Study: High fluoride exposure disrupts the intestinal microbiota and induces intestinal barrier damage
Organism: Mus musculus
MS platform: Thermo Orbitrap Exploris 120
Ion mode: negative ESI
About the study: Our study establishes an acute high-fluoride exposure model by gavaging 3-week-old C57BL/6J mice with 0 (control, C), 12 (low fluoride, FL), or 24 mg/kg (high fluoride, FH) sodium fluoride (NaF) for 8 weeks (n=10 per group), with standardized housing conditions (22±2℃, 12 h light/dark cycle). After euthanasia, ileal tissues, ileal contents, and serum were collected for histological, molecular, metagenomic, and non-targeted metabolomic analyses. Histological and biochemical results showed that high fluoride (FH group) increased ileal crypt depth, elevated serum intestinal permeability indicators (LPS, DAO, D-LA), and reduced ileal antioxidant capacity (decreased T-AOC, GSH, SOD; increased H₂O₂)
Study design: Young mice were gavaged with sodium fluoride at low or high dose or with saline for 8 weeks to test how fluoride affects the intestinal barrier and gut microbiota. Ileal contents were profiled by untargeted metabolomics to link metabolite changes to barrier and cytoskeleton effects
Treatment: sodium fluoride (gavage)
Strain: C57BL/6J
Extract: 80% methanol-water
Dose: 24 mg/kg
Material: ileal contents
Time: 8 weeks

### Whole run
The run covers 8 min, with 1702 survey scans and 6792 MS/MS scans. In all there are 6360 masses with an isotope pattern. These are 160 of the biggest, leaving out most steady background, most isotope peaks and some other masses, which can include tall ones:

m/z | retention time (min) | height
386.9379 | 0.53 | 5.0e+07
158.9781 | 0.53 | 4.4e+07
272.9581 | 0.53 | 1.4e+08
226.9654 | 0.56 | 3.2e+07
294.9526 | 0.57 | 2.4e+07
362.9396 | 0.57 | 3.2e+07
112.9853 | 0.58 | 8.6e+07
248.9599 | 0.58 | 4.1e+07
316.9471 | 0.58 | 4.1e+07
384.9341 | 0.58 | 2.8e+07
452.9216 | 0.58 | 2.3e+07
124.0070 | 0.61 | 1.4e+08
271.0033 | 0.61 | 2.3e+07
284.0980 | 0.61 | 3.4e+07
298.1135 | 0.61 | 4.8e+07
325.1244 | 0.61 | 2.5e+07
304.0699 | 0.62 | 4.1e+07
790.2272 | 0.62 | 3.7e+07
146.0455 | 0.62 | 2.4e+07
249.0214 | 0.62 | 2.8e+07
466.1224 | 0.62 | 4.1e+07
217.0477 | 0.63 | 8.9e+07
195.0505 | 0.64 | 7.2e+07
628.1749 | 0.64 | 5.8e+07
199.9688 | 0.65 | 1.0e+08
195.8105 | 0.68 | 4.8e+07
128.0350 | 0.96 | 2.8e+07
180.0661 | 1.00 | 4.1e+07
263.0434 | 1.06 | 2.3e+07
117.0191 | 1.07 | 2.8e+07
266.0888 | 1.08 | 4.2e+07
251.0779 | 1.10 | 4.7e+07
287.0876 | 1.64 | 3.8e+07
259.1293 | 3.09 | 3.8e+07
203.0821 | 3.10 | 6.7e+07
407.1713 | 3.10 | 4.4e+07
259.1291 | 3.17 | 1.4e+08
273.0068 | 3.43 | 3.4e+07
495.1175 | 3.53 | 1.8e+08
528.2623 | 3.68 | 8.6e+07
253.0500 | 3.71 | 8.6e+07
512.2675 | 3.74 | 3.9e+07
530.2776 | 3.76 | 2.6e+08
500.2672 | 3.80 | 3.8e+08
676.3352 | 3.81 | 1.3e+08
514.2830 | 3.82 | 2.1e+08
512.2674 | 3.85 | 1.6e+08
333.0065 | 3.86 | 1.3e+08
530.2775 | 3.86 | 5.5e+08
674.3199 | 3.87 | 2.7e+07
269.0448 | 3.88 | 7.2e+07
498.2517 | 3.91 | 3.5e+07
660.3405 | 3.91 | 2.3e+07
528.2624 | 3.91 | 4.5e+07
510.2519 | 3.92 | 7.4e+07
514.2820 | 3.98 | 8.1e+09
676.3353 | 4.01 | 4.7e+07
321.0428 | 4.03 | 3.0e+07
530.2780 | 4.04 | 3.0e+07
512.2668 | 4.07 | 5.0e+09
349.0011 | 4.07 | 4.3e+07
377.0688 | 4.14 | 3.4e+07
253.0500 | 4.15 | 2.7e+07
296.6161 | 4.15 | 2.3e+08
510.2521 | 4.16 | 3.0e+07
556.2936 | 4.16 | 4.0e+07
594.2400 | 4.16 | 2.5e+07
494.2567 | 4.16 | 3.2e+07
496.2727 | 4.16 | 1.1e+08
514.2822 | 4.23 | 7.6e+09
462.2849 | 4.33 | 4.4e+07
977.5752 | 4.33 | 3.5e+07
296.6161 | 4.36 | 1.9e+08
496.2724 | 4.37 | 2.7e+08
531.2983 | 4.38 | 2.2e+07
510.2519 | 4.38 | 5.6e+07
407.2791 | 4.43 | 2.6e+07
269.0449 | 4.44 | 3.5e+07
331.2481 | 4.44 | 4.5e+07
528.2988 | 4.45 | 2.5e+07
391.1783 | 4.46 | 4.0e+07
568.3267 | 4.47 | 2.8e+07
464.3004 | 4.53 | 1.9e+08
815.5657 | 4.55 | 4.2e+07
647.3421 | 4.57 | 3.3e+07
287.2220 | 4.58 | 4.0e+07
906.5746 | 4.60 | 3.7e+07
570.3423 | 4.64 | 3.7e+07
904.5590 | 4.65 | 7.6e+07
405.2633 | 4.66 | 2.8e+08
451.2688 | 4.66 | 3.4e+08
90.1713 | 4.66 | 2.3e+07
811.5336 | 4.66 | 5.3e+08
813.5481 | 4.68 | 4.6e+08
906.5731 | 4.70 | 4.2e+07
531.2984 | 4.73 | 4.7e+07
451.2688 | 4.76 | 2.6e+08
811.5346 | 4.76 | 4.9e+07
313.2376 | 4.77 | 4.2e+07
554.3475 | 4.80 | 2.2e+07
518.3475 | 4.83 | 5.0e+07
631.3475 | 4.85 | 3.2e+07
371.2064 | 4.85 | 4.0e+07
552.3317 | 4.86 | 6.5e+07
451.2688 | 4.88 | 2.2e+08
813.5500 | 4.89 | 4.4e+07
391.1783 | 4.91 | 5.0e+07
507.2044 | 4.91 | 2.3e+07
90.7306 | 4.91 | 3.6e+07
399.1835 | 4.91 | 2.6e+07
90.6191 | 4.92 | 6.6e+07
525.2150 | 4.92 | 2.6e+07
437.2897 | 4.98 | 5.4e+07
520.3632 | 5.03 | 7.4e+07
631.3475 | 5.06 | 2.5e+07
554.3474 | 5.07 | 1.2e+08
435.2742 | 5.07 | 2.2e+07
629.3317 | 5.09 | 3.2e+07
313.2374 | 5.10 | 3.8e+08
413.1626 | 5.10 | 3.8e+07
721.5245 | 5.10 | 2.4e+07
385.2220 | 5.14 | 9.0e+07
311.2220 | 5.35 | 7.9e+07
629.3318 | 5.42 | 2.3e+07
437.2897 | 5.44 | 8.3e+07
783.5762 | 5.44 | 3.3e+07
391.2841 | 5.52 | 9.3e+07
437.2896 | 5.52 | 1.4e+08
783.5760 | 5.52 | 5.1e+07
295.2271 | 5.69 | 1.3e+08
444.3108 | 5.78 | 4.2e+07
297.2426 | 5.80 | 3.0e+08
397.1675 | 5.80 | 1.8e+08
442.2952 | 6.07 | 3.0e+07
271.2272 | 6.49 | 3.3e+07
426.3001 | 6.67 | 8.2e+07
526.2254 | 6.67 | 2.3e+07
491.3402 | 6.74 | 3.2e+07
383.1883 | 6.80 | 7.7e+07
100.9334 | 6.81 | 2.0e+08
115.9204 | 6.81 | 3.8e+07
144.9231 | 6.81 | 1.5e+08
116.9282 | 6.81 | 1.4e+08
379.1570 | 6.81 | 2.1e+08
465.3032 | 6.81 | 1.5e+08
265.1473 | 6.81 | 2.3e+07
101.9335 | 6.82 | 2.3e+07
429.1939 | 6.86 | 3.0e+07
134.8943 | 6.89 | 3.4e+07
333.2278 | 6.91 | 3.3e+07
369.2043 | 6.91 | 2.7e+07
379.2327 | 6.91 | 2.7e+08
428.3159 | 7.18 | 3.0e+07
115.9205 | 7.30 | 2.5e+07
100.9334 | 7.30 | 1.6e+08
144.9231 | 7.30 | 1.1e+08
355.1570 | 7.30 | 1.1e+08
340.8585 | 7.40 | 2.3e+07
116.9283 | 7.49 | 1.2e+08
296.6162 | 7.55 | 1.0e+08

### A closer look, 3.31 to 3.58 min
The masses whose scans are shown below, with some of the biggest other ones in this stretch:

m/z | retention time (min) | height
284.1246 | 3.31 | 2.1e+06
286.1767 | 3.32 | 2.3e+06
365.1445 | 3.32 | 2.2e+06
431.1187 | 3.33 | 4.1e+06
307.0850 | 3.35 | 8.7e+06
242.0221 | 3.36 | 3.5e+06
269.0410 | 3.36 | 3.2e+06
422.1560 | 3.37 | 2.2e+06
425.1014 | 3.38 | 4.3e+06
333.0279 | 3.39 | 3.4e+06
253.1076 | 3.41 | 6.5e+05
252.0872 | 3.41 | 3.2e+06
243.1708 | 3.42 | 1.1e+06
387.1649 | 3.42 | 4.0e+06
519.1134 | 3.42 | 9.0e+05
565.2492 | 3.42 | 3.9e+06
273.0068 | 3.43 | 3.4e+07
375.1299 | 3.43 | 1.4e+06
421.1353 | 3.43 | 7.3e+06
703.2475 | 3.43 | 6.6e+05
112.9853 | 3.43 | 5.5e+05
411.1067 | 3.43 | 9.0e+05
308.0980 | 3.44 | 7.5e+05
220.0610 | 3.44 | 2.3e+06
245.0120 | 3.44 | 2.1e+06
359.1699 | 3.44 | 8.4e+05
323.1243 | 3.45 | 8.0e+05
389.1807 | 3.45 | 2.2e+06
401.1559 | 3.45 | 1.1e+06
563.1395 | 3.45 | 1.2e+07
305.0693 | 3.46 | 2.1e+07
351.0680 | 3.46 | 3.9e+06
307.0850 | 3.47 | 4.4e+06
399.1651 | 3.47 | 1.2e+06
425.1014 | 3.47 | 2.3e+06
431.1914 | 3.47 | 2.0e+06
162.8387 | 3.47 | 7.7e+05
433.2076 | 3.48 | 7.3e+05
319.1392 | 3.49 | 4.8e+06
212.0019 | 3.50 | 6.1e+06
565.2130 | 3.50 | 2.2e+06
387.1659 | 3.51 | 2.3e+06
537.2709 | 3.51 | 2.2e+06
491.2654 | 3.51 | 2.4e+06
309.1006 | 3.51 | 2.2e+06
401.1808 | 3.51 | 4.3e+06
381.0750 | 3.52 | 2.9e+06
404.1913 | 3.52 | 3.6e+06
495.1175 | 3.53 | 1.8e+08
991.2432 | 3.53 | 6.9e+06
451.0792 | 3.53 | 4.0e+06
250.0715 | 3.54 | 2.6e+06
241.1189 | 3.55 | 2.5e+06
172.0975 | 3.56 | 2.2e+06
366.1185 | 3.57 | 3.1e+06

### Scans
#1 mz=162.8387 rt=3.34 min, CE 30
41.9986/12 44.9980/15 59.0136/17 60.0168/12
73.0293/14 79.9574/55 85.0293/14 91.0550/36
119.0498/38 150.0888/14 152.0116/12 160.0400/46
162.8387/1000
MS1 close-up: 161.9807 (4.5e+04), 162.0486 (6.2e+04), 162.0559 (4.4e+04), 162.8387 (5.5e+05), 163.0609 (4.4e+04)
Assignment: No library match. No formula scored well.

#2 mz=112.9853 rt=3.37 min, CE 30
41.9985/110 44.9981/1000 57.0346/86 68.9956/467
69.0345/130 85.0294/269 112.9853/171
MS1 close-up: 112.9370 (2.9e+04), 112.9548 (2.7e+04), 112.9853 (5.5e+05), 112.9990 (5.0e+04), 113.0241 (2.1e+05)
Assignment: C2F3O2-; most likely C2HF3O2 as [M-H]-. No structure assigned. Some main peaks are unassigned, so the spectrum may be mixed.

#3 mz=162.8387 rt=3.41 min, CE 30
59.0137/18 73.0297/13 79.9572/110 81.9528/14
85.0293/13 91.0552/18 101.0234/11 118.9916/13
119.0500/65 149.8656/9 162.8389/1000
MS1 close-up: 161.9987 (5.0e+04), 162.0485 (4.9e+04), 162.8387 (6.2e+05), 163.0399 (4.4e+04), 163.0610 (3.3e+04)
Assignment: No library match. No formula scored well.

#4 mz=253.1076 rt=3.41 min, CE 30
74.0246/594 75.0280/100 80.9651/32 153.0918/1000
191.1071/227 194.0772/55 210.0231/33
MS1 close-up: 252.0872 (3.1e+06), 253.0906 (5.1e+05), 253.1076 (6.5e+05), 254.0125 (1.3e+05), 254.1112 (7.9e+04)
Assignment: Best ion formula, uncertain: C13H17O5-. Confidence 0.58.
Assigned peaks: 153.0918 C9H13O2-; 191.1071 C12H15O2- loss of CH2O3

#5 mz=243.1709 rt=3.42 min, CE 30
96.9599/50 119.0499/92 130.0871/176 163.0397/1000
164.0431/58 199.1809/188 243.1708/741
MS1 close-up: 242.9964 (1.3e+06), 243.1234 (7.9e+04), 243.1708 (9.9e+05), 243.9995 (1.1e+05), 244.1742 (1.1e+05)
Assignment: C12H23N2O3-; most likely C12H24N2O3 as [M-H]-. No structure assigned. The spectrum may be mixed.

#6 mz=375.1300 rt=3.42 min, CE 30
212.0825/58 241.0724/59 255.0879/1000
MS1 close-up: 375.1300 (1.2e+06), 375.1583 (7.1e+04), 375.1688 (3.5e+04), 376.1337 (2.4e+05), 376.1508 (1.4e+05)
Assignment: [M-H]- of C17H20N4O6, probably Riboflavin, Cc1cc2nc3c(=O)[nH]c(=O)nc-3n(CC(O)C(O)C(O)CO)c2cc1C. Confidence 0.79. Class: Pteridines and derivatives.
Candidates for C17H20N4O6 [M-H]-, with the chance of each: Riboflavin, Cc1cc2nc3c(=O)[nH]c(=O)nc-3n(CC(O)C(O)C(O)CO)c2cc1C 0.79; Cc1cc(CC(O)C(O)C(O)CO)c2nc3[nH]c(=O)[nH]c(=O)c3nc2c1C 0.07; Cc1cc2nc(-c3nnco3)c(=O)n(CC(O)C(O)C(O)CO)c2cc1C 0.04; none of these 0.10
Assigned peaks: 212.0825 C12H10N3O-; 241.0724 C12H9N4O2-; 255.0879 C13H11N4O2-

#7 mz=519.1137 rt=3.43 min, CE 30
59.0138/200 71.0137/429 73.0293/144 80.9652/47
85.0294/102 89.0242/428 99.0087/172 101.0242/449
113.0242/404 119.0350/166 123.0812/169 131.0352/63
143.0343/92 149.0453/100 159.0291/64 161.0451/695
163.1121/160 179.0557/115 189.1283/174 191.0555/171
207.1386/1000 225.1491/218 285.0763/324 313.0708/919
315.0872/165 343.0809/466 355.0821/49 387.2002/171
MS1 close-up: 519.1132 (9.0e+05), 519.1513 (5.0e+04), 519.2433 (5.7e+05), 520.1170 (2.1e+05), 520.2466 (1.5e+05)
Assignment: Best ion formula, uncertain: C24H23O13-. Confidence 0.63.
Assigned peaks: 59.0138 C2H3O2-; 71.0137 C3H3O2-; 73.0293 C3H5O2-; 85.0294 C4H5O2-; 89.0242 C3H5O3-; 99.0087 C4H3O3-; 101.0242 C4H5O3-; 113.0242 C5H5O3-; 119.0350 C4H7O4-; 123.0812 C8H11O-; 131.0352 C5H7O4-; 143.0343 C6H7O4-; 149.0453 C5H9O5-; 159.0291 C6H7O5-; 161.0451 C6H9O5-; 163.1121 C11H15O-; 179.0557 C6H11O6-; 189.1283 C13H17O-; 191.0555 C7H11O6-; 285.0763 C16H13O5-; 313.0708 C17H13O6-; 315.0872 C17H15O6-; 343.0809 C18H15O7-; 355.0821 C19H15O7-

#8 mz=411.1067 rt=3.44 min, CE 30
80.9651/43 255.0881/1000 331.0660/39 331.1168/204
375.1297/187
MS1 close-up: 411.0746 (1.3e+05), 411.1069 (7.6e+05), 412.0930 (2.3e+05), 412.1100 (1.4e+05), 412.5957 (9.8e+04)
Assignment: Elutes with scan 6, and the two masses fit one molecule, C17H20N4O6, as [M-H]- there and [M+Cl]- here. [M+Cl]- of C17H20N4O6, probably Riboflavin, Cc1cc2nc3c(=O)[nH]c(=O)nc-3n(CC(O)C(O)C(O)CO)c2cc1C. Confidence 0.72.
Candidates for C17H20N4O6 [M+Cl]-, with the chance of each: Riboflavin, Cc1cc2nc3c(=O)[nH]c(=O)nc-3n(CC(O)C(O)C(O)CO)c2cc1C 0.72; Cc1cc2nc(-c3nnco3)c(=O)n(CC(O)C(O)C(O)CO)c2cc1C 0.07; Cc1cc(CC(O)C(O)C(O)CO)c2nc3[nH]c(=O)[nH]c(=O)c3nc2c1C 0.05; Cc1cc2nc3[nH]c(=O)n(CC(O)C(O)C(O)CO)c(=O)c3nc2cc1C 0.05; Cc1cccc2c1nc1c(=O)n(C)c(=O)nc-1n2CC(O)C(O)C(O)CO 0.04; none of these 0.07
Assigned peaks: 255.0881 C13H11N4O2-; 375.1297 C17H19N4O6- loss of HCl

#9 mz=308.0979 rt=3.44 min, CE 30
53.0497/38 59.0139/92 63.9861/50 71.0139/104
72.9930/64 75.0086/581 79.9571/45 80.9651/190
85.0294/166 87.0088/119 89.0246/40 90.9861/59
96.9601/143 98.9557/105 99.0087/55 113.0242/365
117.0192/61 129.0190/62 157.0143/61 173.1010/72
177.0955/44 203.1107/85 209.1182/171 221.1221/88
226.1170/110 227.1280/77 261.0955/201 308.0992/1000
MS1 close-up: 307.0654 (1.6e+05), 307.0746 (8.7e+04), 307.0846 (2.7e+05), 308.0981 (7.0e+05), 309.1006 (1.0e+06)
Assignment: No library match. No formula scored well. Low-mass fragments fit 157.0143 C6H5O5-, 129.0190 C5H5O4-, 117.0192 C4H5O4-, 113.0242 C5H5O3-, 99.0087 C4H3O3-, 89.0246 C3H5O3-, 87.0088 C3H3O3-, 85.0294 C4H5O2-, 75.0086 C2H3O3-, 72.9930 C2HO3-, 71.0139 C3H3O2-, 59.0139 C2H3O2-. Commonly read as 113.0242 (hexuronic acid or hexose fragment), though other structures fit.

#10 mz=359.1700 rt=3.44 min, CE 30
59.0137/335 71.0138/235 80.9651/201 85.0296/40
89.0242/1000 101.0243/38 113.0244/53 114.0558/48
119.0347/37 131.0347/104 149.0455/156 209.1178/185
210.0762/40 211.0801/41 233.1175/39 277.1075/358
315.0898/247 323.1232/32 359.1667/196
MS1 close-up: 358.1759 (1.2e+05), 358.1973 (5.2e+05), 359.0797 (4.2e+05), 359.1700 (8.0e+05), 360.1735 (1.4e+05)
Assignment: C17H27O8-; most likely C17H28O8 as [M-H]-. No structure assigned. Confidence 0.75.
Assigned peaks: 59.0137 C2H3O2-; 71.0138 C3H3O2-; 89.0242 C3H5O3-; 113.0244 C5H5O3-; 131.0347 C5H7O4-; 149.0455 C5H9O5-; 209.1178 C12H17O3-; 277.1075 C15H17O5-; 359.1667 precursor

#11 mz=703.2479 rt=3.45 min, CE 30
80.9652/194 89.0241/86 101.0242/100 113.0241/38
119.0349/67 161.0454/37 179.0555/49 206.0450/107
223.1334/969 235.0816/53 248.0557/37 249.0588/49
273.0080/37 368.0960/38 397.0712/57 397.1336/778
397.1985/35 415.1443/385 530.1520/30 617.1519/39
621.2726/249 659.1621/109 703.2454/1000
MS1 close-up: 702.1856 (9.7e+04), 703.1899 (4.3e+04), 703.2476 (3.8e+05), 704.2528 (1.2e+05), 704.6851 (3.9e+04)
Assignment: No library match. No formula scored well. Low-mass fragments fit 119.0349 C4H7O4-, 101.0242 C4H5O3-, 89.0241 C3H5O3-.

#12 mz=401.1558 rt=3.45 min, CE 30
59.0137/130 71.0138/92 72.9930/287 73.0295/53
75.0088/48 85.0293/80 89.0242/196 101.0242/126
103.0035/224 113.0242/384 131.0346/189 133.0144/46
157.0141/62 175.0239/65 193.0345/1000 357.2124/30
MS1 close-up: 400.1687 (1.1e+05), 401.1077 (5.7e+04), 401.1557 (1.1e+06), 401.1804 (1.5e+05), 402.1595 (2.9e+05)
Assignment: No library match. No formula scored well. Low-mass fragments fit 157.0141 C6H5O5-, 131.0346 C5H7O4-, 113.0242 C5H5O3-, 103.0035 C3H3O4-, 101.0242 C4H5O3-, 89.0242 C3H5O3-, 85.0293 C4H5O2-, 73.0295 C3H5O2-, 72.9930 C2HO3-, 71.0138 C3H3O2-, 59.0137 C2H3O2-. Commonly read as 113.0242 (hexuronic acid or hexose fragment), 89.0242 (lactate), though other structures fit.

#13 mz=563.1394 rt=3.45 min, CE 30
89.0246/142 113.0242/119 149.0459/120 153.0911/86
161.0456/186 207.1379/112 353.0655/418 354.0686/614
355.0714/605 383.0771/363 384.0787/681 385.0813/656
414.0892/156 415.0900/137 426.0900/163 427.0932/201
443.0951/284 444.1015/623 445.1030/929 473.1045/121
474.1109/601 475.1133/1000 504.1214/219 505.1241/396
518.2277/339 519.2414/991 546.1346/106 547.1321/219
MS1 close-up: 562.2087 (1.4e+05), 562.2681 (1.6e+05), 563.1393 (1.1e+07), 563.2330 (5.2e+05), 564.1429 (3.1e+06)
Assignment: C26H27O14-; most likely C26H28O14 as [M-H]-. No structure assigned. Some main peaks are unassigned, so the spectrum may be mixed.

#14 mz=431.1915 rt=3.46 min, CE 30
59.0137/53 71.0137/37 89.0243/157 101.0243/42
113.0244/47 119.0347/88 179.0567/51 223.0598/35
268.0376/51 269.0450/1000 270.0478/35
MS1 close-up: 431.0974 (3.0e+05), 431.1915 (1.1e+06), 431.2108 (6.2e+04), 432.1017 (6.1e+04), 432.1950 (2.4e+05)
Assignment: Composition C20H31O10-; not identified further. Some main peaks are unassigned, so the spectrum may be mixed.

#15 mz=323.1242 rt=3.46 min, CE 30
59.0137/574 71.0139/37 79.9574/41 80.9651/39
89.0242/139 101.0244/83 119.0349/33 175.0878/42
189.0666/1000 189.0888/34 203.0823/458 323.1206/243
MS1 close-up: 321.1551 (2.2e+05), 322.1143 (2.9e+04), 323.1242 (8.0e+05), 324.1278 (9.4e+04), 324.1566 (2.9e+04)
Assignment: [M-H]- of C15H20N2O6, probably Quinoxalinedione + 2Methyl +, Cc1cc2[nH]c(=O)c(=O)n(CC(O)C(O)C(O)CO)c2cc1C. Confidence 0.82. Class: Diazanaphthalenes.
Candidates for C15H20N2O6 [M-H]-, with the chance of each: Quinoxalinedione + 2Methyl +, Cc1cc2[nH]c(=O)c(=O)n(CC(O)C(O)C(O)CO)c2cc1C 0.82; none of these 0.18
Assigned peaks: 59.0137 C2H3O2-; 89.0242 C3H5O3-; 101.0244 C4H5O3-; 175.0878 C10H11N2O-; 189.0666 C10H9N2O2-; 203.0823 C11H11N2O2-; 323.1206 precursor

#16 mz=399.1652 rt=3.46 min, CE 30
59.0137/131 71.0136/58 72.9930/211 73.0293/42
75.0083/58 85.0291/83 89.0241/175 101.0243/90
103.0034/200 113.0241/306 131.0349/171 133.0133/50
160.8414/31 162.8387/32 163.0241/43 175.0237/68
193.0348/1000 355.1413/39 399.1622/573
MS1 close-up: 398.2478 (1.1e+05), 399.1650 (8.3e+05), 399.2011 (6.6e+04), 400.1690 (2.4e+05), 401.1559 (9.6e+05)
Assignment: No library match. Tentative formulas, best first: C19H27O9- 0.87. If right, neutral C19H28O9, [M-H]-. If C19H27O9-: assigned product ions: 193.0348 C6H9O7-, 175.0237 C6H7O6-, 163.0241 C5H7O6-, 133.0133 C4H5O5-, 131.0349 C5H7O4-, 113.0241 C5H5O3-, 103.0034 C3H3O4-, 101.0243 C4H5O3-, 89.0241 C3H5O3-, 85.0291 C4H5O2-, 75.0083 C2H3O3-, 73.0293 C3H5O2-, 72.9930 C2HO3-, 71.0136 C3H3O2-, 59.0137 C2H3O2-.

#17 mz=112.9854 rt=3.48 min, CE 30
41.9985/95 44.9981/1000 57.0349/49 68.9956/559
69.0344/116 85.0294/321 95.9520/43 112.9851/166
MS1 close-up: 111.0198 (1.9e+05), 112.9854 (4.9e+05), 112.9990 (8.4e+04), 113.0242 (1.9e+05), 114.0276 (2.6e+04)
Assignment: C2F3O2-; most likely C2HF3O2 as [M-H]-. No structure assigned. Some main peaks are unassigned, so the spectrum may be mixed.

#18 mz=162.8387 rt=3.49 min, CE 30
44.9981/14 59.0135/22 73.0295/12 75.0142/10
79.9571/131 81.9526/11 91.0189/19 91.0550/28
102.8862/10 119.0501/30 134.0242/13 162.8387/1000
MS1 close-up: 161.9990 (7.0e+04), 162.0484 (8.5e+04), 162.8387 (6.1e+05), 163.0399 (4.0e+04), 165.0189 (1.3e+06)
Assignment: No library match. No formula scored well.

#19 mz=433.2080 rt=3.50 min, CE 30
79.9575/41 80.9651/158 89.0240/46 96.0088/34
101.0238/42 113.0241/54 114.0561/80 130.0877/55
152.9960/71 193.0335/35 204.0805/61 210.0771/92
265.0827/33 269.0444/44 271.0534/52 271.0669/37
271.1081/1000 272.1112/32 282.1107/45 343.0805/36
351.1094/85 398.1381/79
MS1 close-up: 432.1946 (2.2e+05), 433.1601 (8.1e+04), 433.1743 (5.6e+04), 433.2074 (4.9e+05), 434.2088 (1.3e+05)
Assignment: Best ion formula, uncertain: C20H33O10-. This scan alone may not settle the call. Some main peaks are unassigned, so the spectrum may be mixed.

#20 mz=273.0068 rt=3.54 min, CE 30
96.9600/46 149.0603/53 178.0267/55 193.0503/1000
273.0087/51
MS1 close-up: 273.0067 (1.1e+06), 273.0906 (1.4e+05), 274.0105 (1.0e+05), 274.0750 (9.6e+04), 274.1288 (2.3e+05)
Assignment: C10H9O7S-; most likely C10H10O7S as [M-H]-. No structure assigned. Confidence 0.99.
Candidates for C10H10O7S [M-H]-, with the chance of each: ferulic acid 4-sulfate, COc1cc(C=CC(=O)O)ccc1OS(=O)(=O)O 0.48; Isoferulic acid 3-sulfate, COc1ccc(C=CC(=O)O)cc1OS(=O)(=O)O 0.09; none of these 0.43
Assigned peaks: 96.9600 HO4S-; 149.0603 C9H9O2-; 193.0503 C10H9O4- loss of SO3; 273.0087 precursor

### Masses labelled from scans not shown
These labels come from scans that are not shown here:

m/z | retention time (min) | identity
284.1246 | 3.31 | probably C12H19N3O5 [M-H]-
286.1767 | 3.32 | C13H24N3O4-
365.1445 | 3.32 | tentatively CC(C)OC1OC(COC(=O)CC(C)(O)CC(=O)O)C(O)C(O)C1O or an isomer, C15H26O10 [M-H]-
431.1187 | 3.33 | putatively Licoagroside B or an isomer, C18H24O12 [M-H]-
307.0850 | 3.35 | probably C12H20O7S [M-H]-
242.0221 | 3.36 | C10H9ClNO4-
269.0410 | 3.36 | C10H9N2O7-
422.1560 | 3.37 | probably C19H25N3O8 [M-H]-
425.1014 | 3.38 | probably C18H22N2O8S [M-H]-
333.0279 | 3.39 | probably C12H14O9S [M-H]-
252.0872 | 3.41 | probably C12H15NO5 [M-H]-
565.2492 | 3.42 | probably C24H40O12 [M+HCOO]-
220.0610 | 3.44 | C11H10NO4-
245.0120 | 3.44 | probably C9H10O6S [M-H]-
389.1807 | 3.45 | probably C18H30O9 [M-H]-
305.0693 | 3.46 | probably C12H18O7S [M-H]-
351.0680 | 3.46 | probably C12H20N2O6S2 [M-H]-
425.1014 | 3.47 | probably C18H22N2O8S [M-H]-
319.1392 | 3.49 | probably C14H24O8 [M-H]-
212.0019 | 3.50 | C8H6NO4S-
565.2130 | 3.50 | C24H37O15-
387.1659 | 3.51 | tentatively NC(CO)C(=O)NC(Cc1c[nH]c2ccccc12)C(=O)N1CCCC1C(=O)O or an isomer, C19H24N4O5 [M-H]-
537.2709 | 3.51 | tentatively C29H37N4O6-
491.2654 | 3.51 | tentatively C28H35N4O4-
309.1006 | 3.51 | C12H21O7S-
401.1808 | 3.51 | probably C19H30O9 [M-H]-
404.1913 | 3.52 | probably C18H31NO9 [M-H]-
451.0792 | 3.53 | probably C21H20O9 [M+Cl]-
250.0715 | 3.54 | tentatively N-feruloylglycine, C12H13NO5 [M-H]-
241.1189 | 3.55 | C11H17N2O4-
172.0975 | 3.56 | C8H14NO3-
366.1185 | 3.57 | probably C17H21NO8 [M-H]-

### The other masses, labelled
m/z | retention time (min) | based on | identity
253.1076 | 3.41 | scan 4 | tentatively C13H17O5-
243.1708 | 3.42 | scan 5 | probably C12H24N2O3 [M-H]- (the spectrum may be mixed)
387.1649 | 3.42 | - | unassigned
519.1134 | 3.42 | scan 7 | tentatively C24H23O13-
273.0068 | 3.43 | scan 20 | probably C10H10O7S [M-H]-
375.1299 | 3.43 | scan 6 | likely Riboflavin, C17H20N4O6 [M-H]-
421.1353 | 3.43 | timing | probably [M+HCOO]- of the molecule that gives 375.1299 (likely Riboflavin)
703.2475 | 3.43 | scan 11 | unassigned
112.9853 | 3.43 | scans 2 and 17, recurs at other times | probably C2HF3O2 [M-H]- (the spectrum may be mixed) (perhaps background, or a peak's tail)
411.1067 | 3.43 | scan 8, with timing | probably [M+Cl]- of the molecule that gives 375.1299 (likely Riboflavin)
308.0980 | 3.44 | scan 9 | unassigned
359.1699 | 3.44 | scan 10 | probably C17H28O8 [M-H]-
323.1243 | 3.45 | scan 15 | likely Quinoxalinedione + 2Methyl +, C15H20N2O6 [M-H]-
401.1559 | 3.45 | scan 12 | unassigned
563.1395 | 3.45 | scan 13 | probably C26H28O14 [M-H]- (the spectrum may be mixed)
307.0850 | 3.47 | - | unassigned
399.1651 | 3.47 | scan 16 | unassigned
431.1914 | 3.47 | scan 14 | probably C20H31O10- (the spectrum may be mixed)
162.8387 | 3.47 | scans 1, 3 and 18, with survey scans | probably an isotope peak of 160.8416
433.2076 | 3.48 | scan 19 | tentatively C20H33O10- (the spectrum may be mixed)
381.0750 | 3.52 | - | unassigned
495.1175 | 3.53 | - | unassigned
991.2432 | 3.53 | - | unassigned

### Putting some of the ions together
- At 3.43 min, 3 masses probably come from one molecule, likely Riboflavin (C17H20N4O6): 375.1299 [M-H]-, 421.1353 [M+HCOO]- and 411.1067 [M+Cl]-.